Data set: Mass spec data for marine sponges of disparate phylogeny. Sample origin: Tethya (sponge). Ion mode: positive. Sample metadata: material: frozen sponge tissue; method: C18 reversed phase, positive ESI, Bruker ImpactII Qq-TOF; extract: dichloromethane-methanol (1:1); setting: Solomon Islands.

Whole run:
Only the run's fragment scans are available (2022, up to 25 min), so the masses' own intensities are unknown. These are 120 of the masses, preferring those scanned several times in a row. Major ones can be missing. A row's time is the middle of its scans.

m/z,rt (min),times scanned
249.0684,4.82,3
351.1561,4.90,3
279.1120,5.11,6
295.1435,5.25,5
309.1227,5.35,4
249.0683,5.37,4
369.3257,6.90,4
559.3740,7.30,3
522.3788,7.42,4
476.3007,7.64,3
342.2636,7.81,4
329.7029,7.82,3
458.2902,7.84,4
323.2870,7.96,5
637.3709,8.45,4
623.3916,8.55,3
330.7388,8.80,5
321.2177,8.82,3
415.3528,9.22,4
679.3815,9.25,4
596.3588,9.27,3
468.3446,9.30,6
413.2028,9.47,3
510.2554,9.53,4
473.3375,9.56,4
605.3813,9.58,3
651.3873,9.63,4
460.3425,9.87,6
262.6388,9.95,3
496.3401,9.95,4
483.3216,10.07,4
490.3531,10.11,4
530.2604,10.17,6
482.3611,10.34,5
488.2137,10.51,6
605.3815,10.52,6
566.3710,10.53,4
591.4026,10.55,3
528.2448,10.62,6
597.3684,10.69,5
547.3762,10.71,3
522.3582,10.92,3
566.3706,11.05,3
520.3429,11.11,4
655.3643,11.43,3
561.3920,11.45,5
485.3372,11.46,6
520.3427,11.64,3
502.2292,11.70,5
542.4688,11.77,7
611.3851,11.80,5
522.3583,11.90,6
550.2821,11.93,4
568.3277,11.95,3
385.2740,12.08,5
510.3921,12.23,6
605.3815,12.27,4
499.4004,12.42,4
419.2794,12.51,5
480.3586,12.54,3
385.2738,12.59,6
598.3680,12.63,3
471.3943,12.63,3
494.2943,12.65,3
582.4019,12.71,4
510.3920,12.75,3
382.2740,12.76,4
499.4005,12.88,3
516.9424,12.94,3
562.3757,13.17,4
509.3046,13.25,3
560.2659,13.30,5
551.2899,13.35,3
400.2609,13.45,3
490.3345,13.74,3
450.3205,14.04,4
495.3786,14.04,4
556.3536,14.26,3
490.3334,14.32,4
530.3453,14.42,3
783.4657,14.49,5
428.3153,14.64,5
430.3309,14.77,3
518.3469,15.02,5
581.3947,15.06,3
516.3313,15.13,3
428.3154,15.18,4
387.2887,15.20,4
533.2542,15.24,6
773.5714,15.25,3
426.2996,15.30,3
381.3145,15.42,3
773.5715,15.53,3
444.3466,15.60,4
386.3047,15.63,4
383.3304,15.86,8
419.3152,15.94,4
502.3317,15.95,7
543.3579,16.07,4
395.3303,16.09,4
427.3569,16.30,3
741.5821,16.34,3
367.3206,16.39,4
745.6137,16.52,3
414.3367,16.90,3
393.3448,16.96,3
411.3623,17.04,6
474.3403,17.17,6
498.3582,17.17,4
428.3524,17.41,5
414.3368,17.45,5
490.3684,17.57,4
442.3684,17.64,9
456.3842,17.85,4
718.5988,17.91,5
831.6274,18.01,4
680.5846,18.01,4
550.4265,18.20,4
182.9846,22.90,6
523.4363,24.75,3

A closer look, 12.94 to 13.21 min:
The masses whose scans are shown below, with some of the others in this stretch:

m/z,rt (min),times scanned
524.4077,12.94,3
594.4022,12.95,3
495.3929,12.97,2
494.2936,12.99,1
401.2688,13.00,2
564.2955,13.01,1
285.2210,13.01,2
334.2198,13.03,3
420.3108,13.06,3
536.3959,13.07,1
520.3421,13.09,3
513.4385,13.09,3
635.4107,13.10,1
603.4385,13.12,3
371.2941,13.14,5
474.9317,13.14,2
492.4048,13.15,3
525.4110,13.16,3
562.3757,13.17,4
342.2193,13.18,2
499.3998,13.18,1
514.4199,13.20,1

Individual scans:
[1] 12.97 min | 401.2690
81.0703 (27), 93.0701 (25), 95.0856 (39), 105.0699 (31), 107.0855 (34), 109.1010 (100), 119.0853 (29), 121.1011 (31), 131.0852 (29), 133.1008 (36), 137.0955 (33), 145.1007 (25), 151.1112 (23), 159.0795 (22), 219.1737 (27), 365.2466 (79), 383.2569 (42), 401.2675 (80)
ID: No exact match. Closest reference: terpestacin, CC1=CCC2(C)C(=O)C(O)=C(C(C)CO)C2CC=C(C)C(O)CCC(C)=CCC1 ([M+H-H2O]+ 385.2737), shifted by +15.9949 (+O). Ion formula C25H37O4+. Treat the relationship as a lead only.
Fragment ions: 81.0703 C6H9+; 93.0701 C7H9+; 95.0856 C7H11+; 105.0699 C8H9+; 107.0855 C8H11+; 109.1010 C8H13+; 119.0853 C9H11+; 137.0955 C9H13O+; 145.1007 C11H13+; 151.1112 C10H15O+; 365.2466 C25H33O2+ loss of 2 H2O; 383.2569 C25H35O3+ loss of H2O; 401.2675 C25H37O4+ (precursor)

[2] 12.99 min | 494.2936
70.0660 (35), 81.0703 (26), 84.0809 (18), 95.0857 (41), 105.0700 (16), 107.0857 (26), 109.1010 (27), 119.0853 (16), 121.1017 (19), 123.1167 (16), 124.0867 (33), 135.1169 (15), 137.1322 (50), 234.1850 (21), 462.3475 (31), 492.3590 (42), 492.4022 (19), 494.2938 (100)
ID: Best ion formula, uncertain: C27H44NO5S+. A better scan would help confirm this.
Fragment ions: 70.0660 C4H8N+; 81.0703 C6H9+; 84.0809 C5H10N+; 95.0857 C7H11+; 105.0700 C8H9+; 107.0857 C8H11+; 109.1010 C8H13+; 119.0853 C9H11+; 234.1850 C15H24NO+; 494.2938 C27H44NO5S+ (precursor)

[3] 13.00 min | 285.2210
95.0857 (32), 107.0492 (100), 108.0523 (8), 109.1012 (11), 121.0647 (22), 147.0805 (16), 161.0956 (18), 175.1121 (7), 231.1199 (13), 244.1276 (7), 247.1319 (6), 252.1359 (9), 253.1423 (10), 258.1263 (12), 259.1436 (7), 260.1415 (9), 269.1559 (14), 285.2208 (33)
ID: Ion formula C20H29O+; adduct and structure open.
Fragment ions: 95.0857 C7H11+; 107.0492 C7H7O+; 109.1012 C8H13+; 121.0647 C8H9O+; 147.0805 C10H11O+; 161.0956 C11H13O+; 175.1121 C12H15O+; 285.2208 C20H29O+ (precursor)

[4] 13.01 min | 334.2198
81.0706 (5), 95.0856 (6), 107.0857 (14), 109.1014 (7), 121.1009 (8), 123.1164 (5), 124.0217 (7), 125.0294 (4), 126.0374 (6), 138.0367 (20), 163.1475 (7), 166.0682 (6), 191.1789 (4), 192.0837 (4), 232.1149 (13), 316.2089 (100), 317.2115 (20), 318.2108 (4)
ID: Best ion formula, uncertain: C20H32NOS+.
Fragment ions: 81.0706 C6H9+; 95.0856 C7H11+; 107.0857 C8H11+; 109.1014 C8H13+; 124.0217 C6H6NS+; 126.0374 C6H8NS+; 138.0367 C7H8NS+; 163.1475 C12H19+; 166.0682 C9H12NS+; 191.1789 C14H23+; 192.0837 C11H14NS+; 232.1149 C14H18NS+; 316.2089 C20H30NS+ loss of H2O

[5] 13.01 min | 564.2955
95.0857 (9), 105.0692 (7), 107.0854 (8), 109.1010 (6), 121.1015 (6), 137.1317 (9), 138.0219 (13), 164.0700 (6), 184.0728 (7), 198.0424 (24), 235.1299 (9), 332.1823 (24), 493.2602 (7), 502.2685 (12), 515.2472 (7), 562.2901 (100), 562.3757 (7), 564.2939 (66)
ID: Low-mass fragments fit 109.1010 C8H13+, 107.0854 C8H11+, 95.0857 C7H11+.

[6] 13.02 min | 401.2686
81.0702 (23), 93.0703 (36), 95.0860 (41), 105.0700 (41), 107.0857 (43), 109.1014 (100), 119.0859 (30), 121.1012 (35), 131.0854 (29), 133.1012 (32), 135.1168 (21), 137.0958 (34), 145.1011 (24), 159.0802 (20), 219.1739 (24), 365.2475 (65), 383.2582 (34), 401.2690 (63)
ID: Ion formula C25H37O4+; adduct and structure open.
Fragment ions: 81.0702 C6H9+; 93.0703 C7H9+; 95.0860 C7H11+; 105.0700 C8H9+; 107.0857 C8H11+; 109.1014 C8H13+; 119.0859 C9H11+; 131.0854 C10H11+; 137.0958 C9H13O+; 145.1011 C11H13+; 159.0802 C11H11O+; 219.1739 C15H23O+; 365.2475 C25H33O2+ loss of 2 H2O; 383.2582 C25H35O3+ loss of H2O; 401.2690 C25H37O4+ (precursor)

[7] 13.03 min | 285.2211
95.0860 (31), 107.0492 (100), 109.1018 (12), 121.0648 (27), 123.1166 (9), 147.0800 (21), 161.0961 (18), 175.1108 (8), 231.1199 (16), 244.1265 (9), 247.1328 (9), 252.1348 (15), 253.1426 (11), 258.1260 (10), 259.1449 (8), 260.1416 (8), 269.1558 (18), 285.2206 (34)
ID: Ion formula C20H29O+; adduct and structure open.
Fragment ions: 95.0860 C7H11+; 107.0492 C7H7O+; 109.1018 C8H13+; 121.0648 C8H9O+; 147.0800 C10H11O+; 161.0961 C11H13O+; 175.1108 C12H15O+; 285.2206 C20H29O+ (precursor)

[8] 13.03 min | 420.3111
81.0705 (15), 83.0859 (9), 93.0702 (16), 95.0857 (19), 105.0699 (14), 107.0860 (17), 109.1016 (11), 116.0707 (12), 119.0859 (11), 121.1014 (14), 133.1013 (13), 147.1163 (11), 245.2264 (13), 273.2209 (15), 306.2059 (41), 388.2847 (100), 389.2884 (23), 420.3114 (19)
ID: Ion C25H42NO4+, likely [M+H]+ of C25H41NO4; structure open.
Fragment ions: 81.0705 C6H9+; 83.0859 C6H11+; 93.0702 C7H9+; 95.0857 C7H11+; 105.0699 C8H9+; 107.0860 C8H11+; 109.1016 C8H13+; 116.0707 C5H10NO2+; 119.0859 C9H11+; 147.1163 C11H15+; 245.2264 C18H29+; 273.2209 C19H29O+; 306.2059 C18H28NO3+; 388.2847 C24H38NO3+ loss of CH4O; 420.3114 C25H42NO4+ (precursor)

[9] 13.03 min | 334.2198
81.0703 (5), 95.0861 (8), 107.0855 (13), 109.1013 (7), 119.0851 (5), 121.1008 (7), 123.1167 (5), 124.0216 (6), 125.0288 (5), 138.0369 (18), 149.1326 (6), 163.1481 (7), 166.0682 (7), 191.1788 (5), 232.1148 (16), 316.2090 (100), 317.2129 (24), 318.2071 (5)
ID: Best ion formula, uncertain: C20H32NOS+.
Fragment ions: 81.0703 C6H9+; 95.0861 C7H11+; 107.0855 C8H11+; 109.1013 C8H13+; 119.0851 C9H11+; 124.0216 C6H6NS+; 138.0369 C7H8NS+; 149.1326 C11H17+; 163.1481 C12H19+; 166.0682 C9H12NS+; 191.1788 C14H23+; 232.1148 C14H18NS+; 316.2090 C20H30NS+ loss of H2O

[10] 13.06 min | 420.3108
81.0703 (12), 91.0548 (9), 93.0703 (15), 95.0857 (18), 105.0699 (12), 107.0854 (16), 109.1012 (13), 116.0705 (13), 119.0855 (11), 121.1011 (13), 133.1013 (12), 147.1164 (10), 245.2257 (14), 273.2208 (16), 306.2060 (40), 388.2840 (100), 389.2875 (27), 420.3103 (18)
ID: Ion C25H42NO4+, likely [M+H]+ of C25H41NO4; structure open.
Fragment ions: 81.0703 C6H9+; 91.0548 C7H7+; 93.0703 C7H9+; 95.0857 C7H11+; 105.0699 C8H9+; 107.0854 C8H11+; 109.1012 C8H13+; 116.0705 C5H10NO2+; 119.0855 C9H11+; 147.1164 C11H15+; 245.2257 C18H29+; 273.2208 C19H29O+; 306.2060 C18H28NO3+; 388.2840 C24H38NO3+ loss of CH4O; 420.3103 C25H42NO4+ (precursor)

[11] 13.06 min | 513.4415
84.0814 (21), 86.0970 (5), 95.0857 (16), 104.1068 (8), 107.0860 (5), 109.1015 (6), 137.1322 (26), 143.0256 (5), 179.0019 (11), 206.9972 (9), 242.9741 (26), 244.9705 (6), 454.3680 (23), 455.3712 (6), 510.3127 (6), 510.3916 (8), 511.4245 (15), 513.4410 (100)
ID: Mass differences fit C3H9N to 454.3680. Low-mass fragments fit 109.1015 C8H13+, 107.0860 C8H11+, 104.1068 C5H14NO+, 95.0857 C7H11+, 86.0970 C5H12N+, 84.0814 C5H10N+.

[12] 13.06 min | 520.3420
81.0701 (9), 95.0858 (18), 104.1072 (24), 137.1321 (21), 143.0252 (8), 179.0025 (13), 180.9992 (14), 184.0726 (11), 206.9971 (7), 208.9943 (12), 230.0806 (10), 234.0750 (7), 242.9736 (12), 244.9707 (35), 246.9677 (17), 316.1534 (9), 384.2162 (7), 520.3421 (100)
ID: lysophosphatidylcholine; LPC 18:2; C26H50NO7P; [M+H]+.
Fragment ions: 81.0701 C6H9+; 95.0858 C7H11+; 104.1072 C5H14NO+; 184.0726 C5H15NO4P+; 230.0806 C13H12NO3+; 316.1534 C11H27NO7P+; 384.2162 C16H35NO7P+; 520.3421 C26H51NO7P+ (precursor)

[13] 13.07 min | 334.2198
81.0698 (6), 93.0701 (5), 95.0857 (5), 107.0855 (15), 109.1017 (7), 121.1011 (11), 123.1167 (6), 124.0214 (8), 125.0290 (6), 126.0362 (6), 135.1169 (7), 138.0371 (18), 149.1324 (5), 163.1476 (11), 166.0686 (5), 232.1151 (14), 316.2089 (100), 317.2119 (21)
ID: Best ion formula, uncertain: C20H32NOS+.
Fragment ions: 81.0698 C6H9+; 93.0701 C7H9+; 95.0857 C7H11+; 107.0855 C8H11+; 109.1017 C8H13+; 124.0214 C6H6NS+; 126.0362 C6H8NS+; 138.0371 C7H8NS+; 149.1324 C11H17+; 163.1476 C12H19+; 166.0686 C9H12NS+; 232.1151 C14H18NS+; 316.2089 C20H30NS+ loss of H2O

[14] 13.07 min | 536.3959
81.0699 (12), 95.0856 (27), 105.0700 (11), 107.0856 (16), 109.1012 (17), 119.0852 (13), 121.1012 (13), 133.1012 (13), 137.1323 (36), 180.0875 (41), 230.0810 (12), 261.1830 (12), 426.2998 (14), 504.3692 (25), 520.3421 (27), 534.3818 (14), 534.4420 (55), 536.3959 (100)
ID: Mass differences fit CH4O to 504.3692. Low-mass fragments fit 119.0852 C9H11+, 109.1012 C8H13+, 107.0856 C8H11+, 105.0700 C8H9+, 95.0856 C7H11+, 81.0699 C6H9+.

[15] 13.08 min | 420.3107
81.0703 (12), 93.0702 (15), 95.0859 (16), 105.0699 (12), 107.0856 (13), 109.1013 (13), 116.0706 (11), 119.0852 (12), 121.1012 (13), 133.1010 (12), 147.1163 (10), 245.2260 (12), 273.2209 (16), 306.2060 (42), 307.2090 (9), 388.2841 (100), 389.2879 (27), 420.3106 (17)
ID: Ion C25H42NO4+, likely [M+H]+ of C25H41NO4; structure open.
Fragment ions: 81.0703 C6H9+; 93.0702 C7H9+; 95.0859 C7H11+; 105.0699 C8H9+; 107.0856 C8H11+; 109.1013 C8H13+; 116.0706 C5H10NO2+; 119.0852 C9H11+; 147.1163 C11H15+; 245.2260 C18H29+; 273.2209 C19H29O+; 306.2060 C18H28NO3+; 388.2841 C24H38NO3+ loss of CH4O; 420.3106 C25H42NO4+ (precursor)

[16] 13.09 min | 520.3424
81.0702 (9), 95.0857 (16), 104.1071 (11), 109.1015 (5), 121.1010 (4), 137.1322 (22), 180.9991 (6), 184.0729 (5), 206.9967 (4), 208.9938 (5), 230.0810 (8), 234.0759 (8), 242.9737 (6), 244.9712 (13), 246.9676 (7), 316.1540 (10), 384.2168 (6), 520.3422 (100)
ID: Low-mass fragments fit 109.1015 C8H13+, 104.1071 C5H14NO+, 95.0857 C7H11+, 81.0702 C6H9+.

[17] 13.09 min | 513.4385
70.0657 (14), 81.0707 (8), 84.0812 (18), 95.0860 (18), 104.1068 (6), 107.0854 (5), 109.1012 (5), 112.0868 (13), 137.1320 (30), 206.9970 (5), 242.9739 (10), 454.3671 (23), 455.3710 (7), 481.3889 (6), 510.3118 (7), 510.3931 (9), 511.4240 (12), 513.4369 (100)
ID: Mass differences fit C3H9N to 454.3671. Low-mass fragments fit 109.1012 C8H13+, 107.0854 C8H11+, 104.1068 C5H14NO+, 95.0860 C7H11+, 84.0812 C5H10N+, 81.0707 C6H9+, 70.0657 C4H8N+.

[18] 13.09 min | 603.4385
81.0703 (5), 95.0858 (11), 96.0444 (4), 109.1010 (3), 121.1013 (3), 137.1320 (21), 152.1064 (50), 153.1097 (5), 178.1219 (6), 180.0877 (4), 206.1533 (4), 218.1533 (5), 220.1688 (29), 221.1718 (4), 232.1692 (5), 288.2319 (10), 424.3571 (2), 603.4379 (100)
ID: Low-mass fragments fit 109.1010 C8H13+, 95.0858 C7H11+, 81.0703 C6H9+.

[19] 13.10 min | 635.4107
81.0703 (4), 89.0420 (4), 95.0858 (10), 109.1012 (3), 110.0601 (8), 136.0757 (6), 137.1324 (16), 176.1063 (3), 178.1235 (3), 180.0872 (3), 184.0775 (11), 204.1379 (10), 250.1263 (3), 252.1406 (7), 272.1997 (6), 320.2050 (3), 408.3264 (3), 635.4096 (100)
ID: Low-mass fragments fit 109.1012 C8H13+, 95.0858 C7H11+, 81.0703 C6H9+.

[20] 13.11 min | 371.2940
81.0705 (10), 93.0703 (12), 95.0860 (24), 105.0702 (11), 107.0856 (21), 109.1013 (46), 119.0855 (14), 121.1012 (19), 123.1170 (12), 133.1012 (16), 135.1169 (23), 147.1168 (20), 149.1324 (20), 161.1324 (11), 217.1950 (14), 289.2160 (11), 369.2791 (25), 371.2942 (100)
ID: Ion formula C25H39O2+; adduct and structure open. Class: Prenol lipids.
Fragment ions: 81.0705 C6H9+; 93.0703 C7H9+; 95.0860 C7H11+; 105.0702 C8H9+; 107.0856 C8H11+; 109.1013 C8H13+; 119.0855 C9H11+; 147.1168 C11H15+; 149.1324 C11H17+; 161.1324 C12H17+; 217.1950 C16H25+; 289.2160 C19H29O2+ loss of C6H10; 371.2942 C25H39O2+ (precursor)

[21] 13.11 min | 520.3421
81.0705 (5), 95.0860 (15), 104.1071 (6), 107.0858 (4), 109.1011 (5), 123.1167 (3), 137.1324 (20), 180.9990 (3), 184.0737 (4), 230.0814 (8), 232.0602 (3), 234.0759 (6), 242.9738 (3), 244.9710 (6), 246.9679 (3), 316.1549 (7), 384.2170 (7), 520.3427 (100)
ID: Low-mass fragments fit 109.1011 C8H13+, 107.0858 C8H11+, 104.1071 C5H14NO+, 95.0860 C7H11+, 81.0705 C6H9+.

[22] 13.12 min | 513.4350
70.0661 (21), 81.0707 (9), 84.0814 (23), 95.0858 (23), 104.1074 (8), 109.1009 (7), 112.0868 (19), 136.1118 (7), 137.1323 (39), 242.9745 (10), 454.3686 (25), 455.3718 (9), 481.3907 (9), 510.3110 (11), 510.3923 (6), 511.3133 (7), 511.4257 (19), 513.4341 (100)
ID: Low-mass fragments fit 136.1118 C9H14N+, 109.1009 C8H13+, 104.1074 C5H14NO+, 95.0858 C7H11+, 84.0814 C5H10N+, 81.0707 C6H9+, 70.0661 C4H8N+.

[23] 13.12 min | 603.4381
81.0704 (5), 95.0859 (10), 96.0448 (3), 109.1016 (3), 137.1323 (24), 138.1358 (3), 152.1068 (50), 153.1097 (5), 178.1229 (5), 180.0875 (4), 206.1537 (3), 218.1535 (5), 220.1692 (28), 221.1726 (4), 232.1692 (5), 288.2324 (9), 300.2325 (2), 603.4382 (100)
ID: Low-mass fragments fit 109.1016 C8H13+, 95.0859 C7H11+, 81.0704 C6H9+. Ranked ion formulas (unconfirmed): C35H59N2O6+, score 0.15.

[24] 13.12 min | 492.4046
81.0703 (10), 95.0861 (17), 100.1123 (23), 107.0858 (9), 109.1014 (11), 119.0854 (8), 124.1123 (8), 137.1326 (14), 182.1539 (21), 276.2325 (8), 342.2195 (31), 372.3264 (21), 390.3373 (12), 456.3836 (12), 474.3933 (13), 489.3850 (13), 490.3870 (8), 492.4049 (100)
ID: Ion C30H54NO4+, likely [M+H]+ of C30H53NO4; structure open.
Fragment ions: 81.0703 C6H9+; 95.0861 C7H11+; 100.1123 C6H14N+; 107.0858 C8H11+; 109.1014 C8H13+; 119.0854 C9H11+; 124.1123 C8H14N+; 182.1539 C11H20NO+; 276.2325 C18H30NO+; 372.3264 C25H42NO+; 390.3373 C25H44NO2+; 456.3836 C30H50NO2+ loss of 2 H2O; 474.3933 C30H52NO3+ loss of H2O; 492.4049 C30H54NO4+ (precursor)

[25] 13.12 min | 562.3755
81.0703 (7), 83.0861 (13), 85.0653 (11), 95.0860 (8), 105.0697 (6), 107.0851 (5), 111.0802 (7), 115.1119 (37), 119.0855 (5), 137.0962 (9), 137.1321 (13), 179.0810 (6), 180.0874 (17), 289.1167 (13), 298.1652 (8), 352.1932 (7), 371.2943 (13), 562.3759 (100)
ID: Low-mass fragments fit 119.0855 C9H11+, 107.0851 C8H11+, 105.0697 C8H9+, 95.0860 C7H11+, 85.0653 C5H9O+, 83.0861 C6H11+, 81.0703 C6H9+. Ranked ion formulas (unconfirmed): C32H52NO7+, score 0.33.

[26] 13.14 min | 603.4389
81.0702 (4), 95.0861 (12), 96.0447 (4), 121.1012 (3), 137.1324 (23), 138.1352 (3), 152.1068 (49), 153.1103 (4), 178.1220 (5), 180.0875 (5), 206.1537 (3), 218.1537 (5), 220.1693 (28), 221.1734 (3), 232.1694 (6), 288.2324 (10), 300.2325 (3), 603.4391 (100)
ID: Low-mass fragments fit 95.0861 C7H11+, 81.0702 C6H9+. Ranked ion formulas (unconfirmed): C35H59N2O6+, score 0.10.

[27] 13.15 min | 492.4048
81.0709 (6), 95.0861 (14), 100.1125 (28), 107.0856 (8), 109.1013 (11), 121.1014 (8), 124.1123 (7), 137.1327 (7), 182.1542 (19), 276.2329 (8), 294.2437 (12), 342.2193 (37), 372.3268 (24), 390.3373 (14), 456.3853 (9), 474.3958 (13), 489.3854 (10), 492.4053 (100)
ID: Ion C30H54NO4+, likely [M+H]+ of C30H53NO4; structure open.
Fragment ions: 81.0709 C6H9+; 95.0861 C7H11+; 100.1125 C6H14N+; 107.0856 C8H11+; 109.1013 C8H13+; 124.1123 C8H14N+; 182.1542 C11H20NO+; 276.2329 C18H30NO+; 294.2437 C18H32NO2+; 372.3268 C25H42NO+; 390.3373 C25H44NO2+; 456.3853 C30H50NO2+ loss of 2 H2O; 474.3958 C30H52NO3+ loss of H2O; 492.4053 C30H54NO4+ (precursor)

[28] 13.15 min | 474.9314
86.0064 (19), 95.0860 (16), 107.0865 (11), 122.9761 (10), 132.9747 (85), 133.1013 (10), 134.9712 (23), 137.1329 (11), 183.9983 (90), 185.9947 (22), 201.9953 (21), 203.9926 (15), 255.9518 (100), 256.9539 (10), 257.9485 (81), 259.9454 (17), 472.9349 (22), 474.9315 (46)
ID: Low-mass fragments fit 107.0865 C8H11+, 95.0860 C7H11+.

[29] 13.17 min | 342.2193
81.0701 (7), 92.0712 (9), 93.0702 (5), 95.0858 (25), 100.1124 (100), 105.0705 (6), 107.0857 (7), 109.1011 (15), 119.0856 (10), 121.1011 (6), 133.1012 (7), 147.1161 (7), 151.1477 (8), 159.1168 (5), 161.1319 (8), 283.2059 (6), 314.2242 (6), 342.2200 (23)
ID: Low-mass fragments fit 159.1168 C12H15+, 151.1477 C11H19+, 119.0856 C9H11+, 109.1011 C8H13+, 107.0857 C8H11+, 105.0705 C8H9+, 100.1124 C6H14N+, 95.0858 C7H11+, 93.0702 C7H9+, 92.0712 C3H10NO2+, 81.0701 C6H9+. Ranked ion formulas (unconfirmed): C20H28N3O2+, score 0.09.

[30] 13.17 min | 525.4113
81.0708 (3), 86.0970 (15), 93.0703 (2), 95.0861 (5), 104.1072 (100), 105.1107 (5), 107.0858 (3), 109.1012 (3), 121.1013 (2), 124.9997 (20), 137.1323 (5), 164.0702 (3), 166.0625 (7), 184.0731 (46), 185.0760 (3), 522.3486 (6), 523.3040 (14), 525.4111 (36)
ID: Low-mass fragments fit 104.1072 C5H14NO+, 95.0861 C7H11+, 86.0970 C5H12N+.

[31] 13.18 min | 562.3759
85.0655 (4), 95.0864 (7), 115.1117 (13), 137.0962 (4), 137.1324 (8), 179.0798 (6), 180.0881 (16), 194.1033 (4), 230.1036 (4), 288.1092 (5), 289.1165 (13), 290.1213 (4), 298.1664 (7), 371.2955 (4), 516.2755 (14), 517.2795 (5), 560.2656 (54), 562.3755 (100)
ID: Low-mass fragments fit 95.0864 C7H11+, 85.0655 C5H9O+.

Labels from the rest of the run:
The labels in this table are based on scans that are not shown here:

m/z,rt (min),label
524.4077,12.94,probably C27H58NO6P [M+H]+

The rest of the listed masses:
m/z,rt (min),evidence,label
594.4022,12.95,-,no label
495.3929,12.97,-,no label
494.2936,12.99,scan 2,tentatively C27H44NO5S+
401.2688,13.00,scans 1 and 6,C25H37O4+
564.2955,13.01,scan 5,no label
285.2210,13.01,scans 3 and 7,C20H29O+
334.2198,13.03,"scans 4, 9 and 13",tentatively C20H32NOS+
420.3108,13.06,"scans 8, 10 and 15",probably C25H41NO4 [M+H]+
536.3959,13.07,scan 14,no label
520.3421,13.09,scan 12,"LPC 18:2, C26H50NO7P [M+H]+"
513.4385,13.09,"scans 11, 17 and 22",no label
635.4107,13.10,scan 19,no label
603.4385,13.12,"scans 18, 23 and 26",no label
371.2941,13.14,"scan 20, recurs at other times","C25H39O2+ (perhaps background, or a peak's tail)"
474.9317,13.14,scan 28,no label
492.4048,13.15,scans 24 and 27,probably C30H53NO4 [M+H]+
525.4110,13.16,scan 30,no label
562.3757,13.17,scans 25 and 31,no label
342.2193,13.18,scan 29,no label
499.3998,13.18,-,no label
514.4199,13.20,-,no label